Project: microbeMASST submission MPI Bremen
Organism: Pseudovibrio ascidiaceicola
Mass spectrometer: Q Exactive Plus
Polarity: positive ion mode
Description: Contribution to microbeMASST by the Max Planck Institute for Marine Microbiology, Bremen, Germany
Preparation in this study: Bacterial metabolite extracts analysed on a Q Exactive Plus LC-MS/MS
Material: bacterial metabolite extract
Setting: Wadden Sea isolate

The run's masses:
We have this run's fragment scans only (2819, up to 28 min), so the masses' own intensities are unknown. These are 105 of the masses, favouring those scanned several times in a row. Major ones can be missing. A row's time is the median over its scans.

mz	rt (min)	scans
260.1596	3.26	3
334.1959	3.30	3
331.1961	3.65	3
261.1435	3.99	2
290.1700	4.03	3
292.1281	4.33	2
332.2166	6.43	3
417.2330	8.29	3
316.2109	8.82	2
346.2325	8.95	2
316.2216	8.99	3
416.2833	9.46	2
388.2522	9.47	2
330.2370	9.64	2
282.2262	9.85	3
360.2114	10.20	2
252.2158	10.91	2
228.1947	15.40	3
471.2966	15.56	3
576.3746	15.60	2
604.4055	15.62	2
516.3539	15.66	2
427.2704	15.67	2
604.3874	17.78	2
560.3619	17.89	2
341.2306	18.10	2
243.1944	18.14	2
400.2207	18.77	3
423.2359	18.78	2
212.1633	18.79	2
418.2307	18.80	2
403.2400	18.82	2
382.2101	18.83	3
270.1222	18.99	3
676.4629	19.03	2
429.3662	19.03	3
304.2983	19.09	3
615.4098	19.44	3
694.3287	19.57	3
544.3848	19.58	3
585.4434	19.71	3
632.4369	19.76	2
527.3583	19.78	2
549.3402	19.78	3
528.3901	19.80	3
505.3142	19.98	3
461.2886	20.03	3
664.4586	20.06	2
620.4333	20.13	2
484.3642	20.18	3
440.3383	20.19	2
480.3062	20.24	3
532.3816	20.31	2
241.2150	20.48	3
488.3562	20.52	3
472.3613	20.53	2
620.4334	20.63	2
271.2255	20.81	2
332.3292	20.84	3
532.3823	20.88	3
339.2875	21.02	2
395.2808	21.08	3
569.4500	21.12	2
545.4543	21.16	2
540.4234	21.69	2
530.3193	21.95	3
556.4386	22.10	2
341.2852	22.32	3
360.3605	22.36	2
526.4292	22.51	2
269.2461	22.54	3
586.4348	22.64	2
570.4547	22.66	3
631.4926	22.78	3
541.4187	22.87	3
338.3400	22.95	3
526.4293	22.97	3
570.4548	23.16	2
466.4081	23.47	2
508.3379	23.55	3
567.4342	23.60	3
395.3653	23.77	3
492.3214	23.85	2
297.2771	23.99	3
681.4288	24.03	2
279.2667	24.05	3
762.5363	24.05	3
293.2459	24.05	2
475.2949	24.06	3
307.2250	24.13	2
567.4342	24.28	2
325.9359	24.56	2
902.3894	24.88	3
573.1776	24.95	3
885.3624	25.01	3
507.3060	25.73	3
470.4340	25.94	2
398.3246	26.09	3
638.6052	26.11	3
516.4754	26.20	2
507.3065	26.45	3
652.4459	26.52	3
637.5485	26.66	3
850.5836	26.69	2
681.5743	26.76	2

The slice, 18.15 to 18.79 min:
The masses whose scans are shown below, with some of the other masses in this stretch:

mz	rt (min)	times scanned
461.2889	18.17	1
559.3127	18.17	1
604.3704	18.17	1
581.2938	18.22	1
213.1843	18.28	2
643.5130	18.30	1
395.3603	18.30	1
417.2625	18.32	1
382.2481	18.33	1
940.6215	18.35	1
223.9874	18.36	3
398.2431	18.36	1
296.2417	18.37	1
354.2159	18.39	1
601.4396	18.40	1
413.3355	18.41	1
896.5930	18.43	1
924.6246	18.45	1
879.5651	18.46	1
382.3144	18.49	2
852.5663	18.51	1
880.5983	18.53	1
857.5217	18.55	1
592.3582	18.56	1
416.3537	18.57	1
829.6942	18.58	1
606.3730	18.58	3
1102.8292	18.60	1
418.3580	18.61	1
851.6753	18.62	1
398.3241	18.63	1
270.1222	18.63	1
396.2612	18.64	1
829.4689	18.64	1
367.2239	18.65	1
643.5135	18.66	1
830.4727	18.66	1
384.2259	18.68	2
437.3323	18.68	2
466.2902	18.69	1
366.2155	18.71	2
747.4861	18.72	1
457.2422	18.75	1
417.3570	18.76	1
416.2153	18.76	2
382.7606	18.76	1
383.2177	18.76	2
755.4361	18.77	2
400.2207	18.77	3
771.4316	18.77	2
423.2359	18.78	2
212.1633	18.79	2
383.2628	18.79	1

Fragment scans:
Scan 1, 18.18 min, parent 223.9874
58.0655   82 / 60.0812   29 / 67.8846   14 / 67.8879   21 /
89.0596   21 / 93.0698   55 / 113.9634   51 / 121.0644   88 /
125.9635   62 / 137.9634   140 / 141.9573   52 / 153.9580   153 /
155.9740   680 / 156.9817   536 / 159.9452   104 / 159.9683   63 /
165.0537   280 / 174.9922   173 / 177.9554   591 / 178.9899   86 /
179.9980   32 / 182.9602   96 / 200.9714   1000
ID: Likely inorganic or metal-containing ion. (p = 0.80)

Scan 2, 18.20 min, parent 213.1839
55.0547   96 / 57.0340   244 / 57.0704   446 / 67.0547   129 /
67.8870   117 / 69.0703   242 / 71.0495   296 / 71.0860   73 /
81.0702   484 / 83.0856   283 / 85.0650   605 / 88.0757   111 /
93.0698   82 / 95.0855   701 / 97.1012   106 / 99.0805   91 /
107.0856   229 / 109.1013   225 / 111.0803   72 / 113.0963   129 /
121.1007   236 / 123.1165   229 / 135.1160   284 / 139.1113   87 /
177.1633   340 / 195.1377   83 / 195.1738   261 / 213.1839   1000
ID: Likely formula C13H24O2 ([M+H]+, ion C13H25O2+). (p = 0.90).
Peak assignments:
55.0547 C4H7+ loss of C9H18O2
57.0340 C3H5O+ loss of C10H20O
57.0704 C4H9+ loss of C9H16O2
67.0547 C5H7+ loss of C8H18O2
69.0703 C5H9+ loss of C8H16O2
71.0495 C4H7O+ loss of C9H18O
71.0860 C5H11+ loss of C8H14O2
81.0702 C6H9+ loss of C7H16O2
83.0856 C6H11+ loss of C7H14O2
85.0650 C5H9O+ loss of C8H16O
93.0698 C7H9+
95.0855 C7H11+ loss of C6H14O2
97.1012 C7H13+ loss of C6H12O2
99.0805 C6H11O+ loss of C7H14O
107.0856 C8H11+
109.1013 C8H13+ loss of C5H12O2
111.0803 C7H11O+ loss of C6H14O
113.0963 C7H13O+ loss of C6H12O
123.1165 C9H15+ loss of C4H10O2
135.1160 C10H15+
139.1113 C9H15O+ loss of C4H10O
177.1633 C13H21+ loss of 2 H2O
195.1738 C13H23O+ loss of H2O
213.1839 precursor

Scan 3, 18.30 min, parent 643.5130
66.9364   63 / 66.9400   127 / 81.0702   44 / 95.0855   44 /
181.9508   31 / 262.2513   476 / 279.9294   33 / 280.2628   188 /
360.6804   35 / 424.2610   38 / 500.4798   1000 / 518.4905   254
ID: [M+H]+ of C36H71N2O5P; a weak lead is CCCCCCCCCC=CCCC=CC(O)C(COP(=O)(O)CCN)NC(=O)CCCCCCCCCCCCCCC or something close to it. (p = 0.51). Class: Sphingolipids.
Peak assignments:
81.0702 C6H9+
95.0855 C7H11+
262.2513 C18H32N+
280.2628 C18H34NO+
500.4798 C34H62NO+
518.4905 C34H64NO2+ loss of C2H8NO3P
Ranked candidates for C36H71N2O5P [M+H]+:
CCCCCCCCCC=CCCC=CC(O)C(COP(=O)(O)CCN)NC(=O)CCCCCCCCCCCCCCC, p=0.30
something else, p=0.70

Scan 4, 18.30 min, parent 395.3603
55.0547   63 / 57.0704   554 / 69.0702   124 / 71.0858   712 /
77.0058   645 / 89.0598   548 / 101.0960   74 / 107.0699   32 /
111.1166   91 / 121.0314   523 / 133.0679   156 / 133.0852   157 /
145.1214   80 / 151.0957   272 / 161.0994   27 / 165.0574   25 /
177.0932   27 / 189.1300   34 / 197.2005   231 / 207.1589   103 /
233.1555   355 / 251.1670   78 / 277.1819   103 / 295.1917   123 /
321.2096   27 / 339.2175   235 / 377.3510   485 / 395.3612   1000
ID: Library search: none. Formula: undetermined. Precursor loses H2O to 377.3510. By mass alone: 111.1166 C8H15+, 101.0960 C6H13O+, 89.0598 C4H9O2+, 71.0858 C5H11+, 69.0702 C5H9+, 57.0704 C4H9+, 55.0547 C4H7+. Possible markers: 89.0598 (polyethylene glycol unit).

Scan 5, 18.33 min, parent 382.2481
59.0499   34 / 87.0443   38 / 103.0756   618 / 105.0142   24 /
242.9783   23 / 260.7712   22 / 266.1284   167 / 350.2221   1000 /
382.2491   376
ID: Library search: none. Ranked ion formulas (unconfirmed): C23H32N3O2+, score 0.23. Precursor loses CH4O to 350.2221. By mass alone: 103.0756 C5H11O2+.

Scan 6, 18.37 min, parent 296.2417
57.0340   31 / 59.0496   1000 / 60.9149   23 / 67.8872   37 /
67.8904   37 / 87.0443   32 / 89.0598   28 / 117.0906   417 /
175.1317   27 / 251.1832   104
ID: Likely formula C14H30O5 ([M+NH4]+, ion C14H34NO5+). (p = 0.71).
Peak assignments:
59.0496 C3H7O+
117.0906 C6H13O2+
Ranked candidates for C14H30O5 [M+NH4]+:
CCOCC(C)OCC(C)OCC(C)OCC(C)O, p=0.27
2-[2-[2-(2-ethoxypropoxy)propoxy]propoxy]propan-1-ol, CCOC(C)COC(C)COC(C)COC(C)CO, p=0.08
CCOCCCOCCCOCCCOCCCO (in silico), p=0.03
something else, p=0.62

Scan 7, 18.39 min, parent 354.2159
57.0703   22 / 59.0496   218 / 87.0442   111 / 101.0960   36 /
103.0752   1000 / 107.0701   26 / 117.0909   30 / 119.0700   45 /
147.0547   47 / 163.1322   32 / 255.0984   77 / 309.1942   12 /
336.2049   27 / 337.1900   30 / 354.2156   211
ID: Likely formula C21H27N3O2 ([M+H]+, ion C21H28N3O2+). (p = 0.76).
Peak assignments:
59.0496 C3H7O+
87.0442 C4H7O2+
103.0752 C5H11O2+
147.0547 C8H7N2O+
354.2156 precursor

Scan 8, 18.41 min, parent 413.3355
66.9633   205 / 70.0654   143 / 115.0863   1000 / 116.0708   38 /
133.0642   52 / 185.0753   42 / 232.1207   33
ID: Likely formula C23H44N2O4 ([M+H]+, ion C23H45N2O4+). (p = 0.92). Class: Carboxylic acids and derivatives.
Peak assignments:
70.0654 C4H8N+
115.0863 C5H11N2O+
133.0642 C9H9O+

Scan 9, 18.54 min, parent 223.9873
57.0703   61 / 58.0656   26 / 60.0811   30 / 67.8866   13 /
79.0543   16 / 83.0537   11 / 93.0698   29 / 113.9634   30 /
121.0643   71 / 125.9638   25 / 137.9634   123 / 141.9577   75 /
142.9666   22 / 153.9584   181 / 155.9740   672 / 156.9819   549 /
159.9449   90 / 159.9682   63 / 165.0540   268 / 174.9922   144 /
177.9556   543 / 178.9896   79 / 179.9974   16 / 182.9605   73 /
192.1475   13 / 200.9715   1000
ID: Likely inorganic or metal-containing ion. (p = 0.80)

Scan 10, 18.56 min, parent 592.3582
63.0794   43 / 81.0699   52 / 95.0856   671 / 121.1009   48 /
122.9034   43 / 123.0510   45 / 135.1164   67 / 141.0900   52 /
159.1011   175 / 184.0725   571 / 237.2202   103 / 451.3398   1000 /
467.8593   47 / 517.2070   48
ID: Composition C29H55NO9P+; not identified further. (p = 0.96). Class: Glycerophospholipids.
Peak assignments:
81.0699 C6H9+
95.0856 C7H11+
121.1009 C9H13+
135.1164 C10H15+
141.0900 C8H13O2+
159.1011 C8H15O3+
184.0725 C5H15NO4P+
237.2202 C16H29O+
451.3398 C27H47O5+ loss of C2H8NO4P

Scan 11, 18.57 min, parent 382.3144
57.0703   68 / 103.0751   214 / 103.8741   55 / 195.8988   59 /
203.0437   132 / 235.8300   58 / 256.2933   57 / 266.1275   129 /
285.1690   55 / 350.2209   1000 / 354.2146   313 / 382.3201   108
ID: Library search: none. Formula: undetermined. By mass alone: 103.0751 C5H11O2+, 57.0703 C4H9+.

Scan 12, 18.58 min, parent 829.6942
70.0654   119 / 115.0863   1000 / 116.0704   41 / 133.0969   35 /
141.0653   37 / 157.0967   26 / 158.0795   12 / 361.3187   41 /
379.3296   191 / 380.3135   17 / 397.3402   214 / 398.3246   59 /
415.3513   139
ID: Likely formula C23H46N2O4 ([2M+H]+, ion C46H93N4O8+). Another ion of the same compound would help confirm this. (p = 0.82).
Peak assignments:
70.0654 C4H8N+
115.0863 C5H11N2O+
116.0704 C5H10NO2+
379.3296 C23H43N2O2+
397.3402 C23H45N2O3+
398.3246 C23H44NO4+
415.3513 C23H47N2O4+

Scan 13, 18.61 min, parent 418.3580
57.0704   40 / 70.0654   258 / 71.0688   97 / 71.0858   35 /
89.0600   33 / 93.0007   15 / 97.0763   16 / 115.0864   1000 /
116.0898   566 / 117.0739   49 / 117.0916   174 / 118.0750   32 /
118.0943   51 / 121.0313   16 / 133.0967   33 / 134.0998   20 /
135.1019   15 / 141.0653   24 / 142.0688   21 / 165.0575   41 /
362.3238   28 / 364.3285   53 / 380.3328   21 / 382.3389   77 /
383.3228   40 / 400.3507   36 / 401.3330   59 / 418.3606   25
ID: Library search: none. Formula: undetermined. By mass alone: 115.0864 C5H11N2O+, 70.0654 C4H8N+. Possible markers: 70.0654 (proline immonium).

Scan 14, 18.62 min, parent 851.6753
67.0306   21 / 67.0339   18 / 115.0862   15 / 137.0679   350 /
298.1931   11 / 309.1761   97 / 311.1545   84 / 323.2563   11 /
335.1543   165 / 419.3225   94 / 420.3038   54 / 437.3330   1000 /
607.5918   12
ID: Appears at about the same time as scan 12, and the two masses fit one molecule, C23H46N2O4, as [2M+H]+ there and [2M+Na]+ here. The ion is then C46H92N4NaO8+.
Peak assignments:
137.0679 C5H10N2NaO+
309.1761 C11H25N4O6+

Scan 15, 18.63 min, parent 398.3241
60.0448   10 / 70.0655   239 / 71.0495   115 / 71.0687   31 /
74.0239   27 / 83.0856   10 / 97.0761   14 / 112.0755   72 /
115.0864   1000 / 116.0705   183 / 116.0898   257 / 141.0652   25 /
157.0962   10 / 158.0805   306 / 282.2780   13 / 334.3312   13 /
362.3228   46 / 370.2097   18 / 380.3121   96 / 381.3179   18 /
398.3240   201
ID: Elutes with scan 12, and together they fit one molecule, C23H46N2O4, as [2M+H]+ there and [M+H-NH3]+ here. Without that clue: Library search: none. Formula: undetermined. By mass alone: 116.0705 C5H10NO2+, 115.0864 C5H11N2O+, 112.0755 C6H10NO+, 71.0495 C4H7O+, 70.0655 C4H8N+. Possible markers: 70.0655 (proline immonium).

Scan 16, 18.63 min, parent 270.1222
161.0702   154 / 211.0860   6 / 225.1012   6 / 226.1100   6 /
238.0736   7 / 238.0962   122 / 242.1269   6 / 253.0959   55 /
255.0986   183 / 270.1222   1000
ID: Likely formula C15H15N3O2 ([M+H]+, ion C15H16N3O2+). (p = 0.76).
Peak assignments:
161.0702 C9H9N2O+ loss of C6H7NO
238.0962 C14H12N3O+ loss of CH4O
253.0959 C15H13N2O2+ loss of NH3
270.1222 precursor

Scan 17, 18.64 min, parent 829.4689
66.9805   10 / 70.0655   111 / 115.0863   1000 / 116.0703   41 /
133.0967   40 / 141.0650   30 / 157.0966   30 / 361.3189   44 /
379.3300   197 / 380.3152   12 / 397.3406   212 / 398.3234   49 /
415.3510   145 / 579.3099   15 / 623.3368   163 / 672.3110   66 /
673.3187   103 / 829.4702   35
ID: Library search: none. Formula: undetermined. By mass alone: 115.0863 C5H11N2O+, 70.0655 C4H8N+.

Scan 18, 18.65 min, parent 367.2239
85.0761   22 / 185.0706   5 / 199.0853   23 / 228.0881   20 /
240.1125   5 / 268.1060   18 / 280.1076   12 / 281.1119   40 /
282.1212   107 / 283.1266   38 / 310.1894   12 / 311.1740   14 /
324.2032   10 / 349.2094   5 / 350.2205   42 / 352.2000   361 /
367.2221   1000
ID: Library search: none. Ranked ion formulas (unconfirmed): C17H36O6P+, score 0.44. By mass alone: 85.0761 C4H9N2+.

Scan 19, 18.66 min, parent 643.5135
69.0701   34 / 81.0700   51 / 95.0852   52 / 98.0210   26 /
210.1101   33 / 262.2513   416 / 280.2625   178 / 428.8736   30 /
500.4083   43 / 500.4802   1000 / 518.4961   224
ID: [M+H]+ of C36H71N2O5P; a weak lead is CCCCCCCCCC=CCCC=CC(O)C(COP(=O)(O)CCN)NC(=O)CCCCCCCCCCCCCCC or something close to it. (p = 0.52). Class: Sphingolipids.
Peak assignments:
81.0700 C6H9+
95.0852 C7H11+
262.2513 C18H32N+
280.2625 C18H34NO+
500.4802 C34H62NO+
Ranked candidates for C36H71N2O5P [M+H]+:
CCCCCCCCCC=CCCC=CC(O)C(COP(=O)(O)CCN)NC(=O)CCCCCCCCCCCCCCC, p=0.31
something else, p=0.69

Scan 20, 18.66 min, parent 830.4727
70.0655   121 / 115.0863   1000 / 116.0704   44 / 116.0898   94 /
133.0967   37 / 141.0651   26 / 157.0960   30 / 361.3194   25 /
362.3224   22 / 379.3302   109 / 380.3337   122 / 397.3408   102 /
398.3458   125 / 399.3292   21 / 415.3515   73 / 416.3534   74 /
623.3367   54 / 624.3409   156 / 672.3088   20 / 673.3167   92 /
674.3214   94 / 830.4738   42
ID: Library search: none. Formula: undetermined. By mass alone: 115.0863 C5H11N2O+, 70.0655 C4H8N+.

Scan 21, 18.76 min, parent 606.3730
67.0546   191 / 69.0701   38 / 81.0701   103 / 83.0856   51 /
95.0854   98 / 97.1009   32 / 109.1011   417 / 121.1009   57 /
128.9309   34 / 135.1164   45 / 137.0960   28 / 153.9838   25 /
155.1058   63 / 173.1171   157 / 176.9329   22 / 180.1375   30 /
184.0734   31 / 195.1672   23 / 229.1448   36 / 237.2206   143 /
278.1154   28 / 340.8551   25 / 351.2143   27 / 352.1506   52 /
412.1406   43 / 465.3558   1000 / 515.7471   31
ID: Composition C30H57NO9P+; not identified further. (p = 0.97). Class: Glycerophospholipids.
Peak assignments:
67.0546 C5H7+
81.0701 C6H9+
83.0856 C6H11+
95.0854 C7H11+
109.1011 C8H13+
121.1009 C9H13+
135.1164 C10H15+
155.1058 C9H15O2+
173.1171 C9H17O3+
237.2206 C16H29O+
352.1506 C14H27NO7P+
465.3558 C28H49O5+ loss of C2H8NO4P

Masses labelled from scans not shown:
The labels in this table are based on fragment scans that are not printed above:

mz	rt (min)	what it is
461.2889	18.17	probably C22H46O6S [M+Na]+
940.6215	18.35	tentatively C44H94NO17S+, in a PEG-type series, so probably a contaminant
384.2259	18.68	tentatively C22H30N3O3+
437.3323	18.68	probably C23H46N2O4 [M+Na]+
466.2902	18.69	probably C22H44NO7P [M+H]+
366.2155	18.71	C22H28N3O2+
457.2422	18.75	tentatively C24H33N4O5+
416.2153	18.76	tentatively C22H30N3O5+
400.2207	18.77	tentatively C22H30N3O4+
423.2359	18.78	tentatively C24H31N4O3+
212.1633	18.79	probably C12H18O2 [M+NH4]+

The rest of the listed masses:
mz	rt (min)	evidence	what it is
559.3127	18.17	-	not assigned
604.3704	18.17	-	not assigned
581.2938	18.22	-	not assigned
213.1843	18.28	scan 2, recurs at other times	probably C13H24O2 [M+H]+ (perhaps background, or a peak's tail)
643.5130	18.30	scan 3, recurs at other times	tentatively CCCCCCCCCC=CCCC=CC(O)C(COP(=O)(O)CCN)NC(=O)CCCCCCCCCCCCCCC or an isomer, C36H71N2O5P [M+H]+ (perhaps background, or a peak's tail)
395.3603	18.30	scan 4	not assigned
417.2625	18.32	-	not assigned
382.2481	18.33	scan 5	not assigned
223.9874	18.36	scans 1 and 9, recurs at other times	probably an inorganic or metal-containing ion (perhaps background, or a peak's tail)
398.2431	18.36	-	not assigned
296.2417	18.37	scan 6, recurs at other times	probably C14H30O5 [M+NH4]+ (perhaps background, or a peak's tail)
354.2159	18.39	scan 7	probably C21H27N3O2 [M+H]+
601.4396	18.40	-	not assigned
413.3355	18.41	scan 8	probably C23H44N2O4 [M+H]+
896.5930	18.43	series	likely a PEG-type polymer or detergent, in a series 44.026 Da apart in neutral mass
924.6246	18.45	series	likely a PEG-type polymer or detergent, in a series 44.026 Da apart in neutral mass
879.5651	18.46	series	likely a PEG-type polymer or detergent, in a series 44.026 Da apart in neutral mass
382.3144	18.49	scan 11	not assigned
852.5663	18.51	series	likely a PEG-type polymer or detergent, in a series 44.026 Da apart in neutral mass
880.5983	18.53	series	likely a PEG-type polymer or detergent, in a series 44.026 Da apart in neutral mass
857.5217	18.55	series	likely a PEG-type polymer or detergent, in a series 44.026 Da apart in neutral mass
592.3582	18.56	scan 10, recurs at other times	C29H55NO9P+ (perhaps background, or a peak's tail)
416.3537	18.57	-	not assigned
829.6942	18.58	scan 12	probably C23H46N2O4 [2M+H]+
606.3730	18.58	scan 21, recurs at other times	C30H57NO9P+ (perhaps background, or a peak's tail)
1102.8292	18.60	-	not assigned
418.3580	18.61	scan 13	not assigned
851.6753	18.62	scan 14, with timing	probably [2M+Na]+ of the molecule that gives 437.3323 (C23H46N2O4)
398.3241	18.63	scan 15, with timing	probably [M+H-NH3]+ of the molecule that gives 829.6942 (C23H46N2O4)
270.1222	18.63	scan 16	probably C15H15N3O2 [M+H]+
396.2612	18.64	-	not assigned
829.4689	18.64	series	likely a PEG-type polymer or detergent, in a series 44.026 Da apart in neutral mass
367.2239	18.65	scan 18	not assigned
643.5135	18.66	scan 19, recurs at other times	tentatively CCCCCCCCCC=CCCC=CC(O)C(COP(=O)(O)CCN)NC(=O)CCCCCCCCCCCCCCC or an isomer, C36H71N2O5P [M+H]+ (perhaps background, or a peak's tail)
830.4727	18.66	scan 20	not assigned
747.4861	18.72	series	likely a PEG-type polymer or detergent, in a series 44.026 Da apart in neutral mass
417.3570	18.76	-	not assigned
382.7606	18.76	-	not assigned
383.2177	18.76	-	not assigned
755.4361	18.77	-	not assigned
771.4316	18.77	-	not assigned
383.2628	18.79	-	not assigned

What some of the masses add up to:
- At 18.58 min, 2 masses probably come from one molecule, C23H46N2O4: 829.6942 [2M+H]+ and 398.3241 [M+H-NH3]+.
- At 18.68 min, 2 masses probably come from one molecule, C23H46N2O4: 437.3323 [M+Na]+ and 851.6753 [2M+Na]+.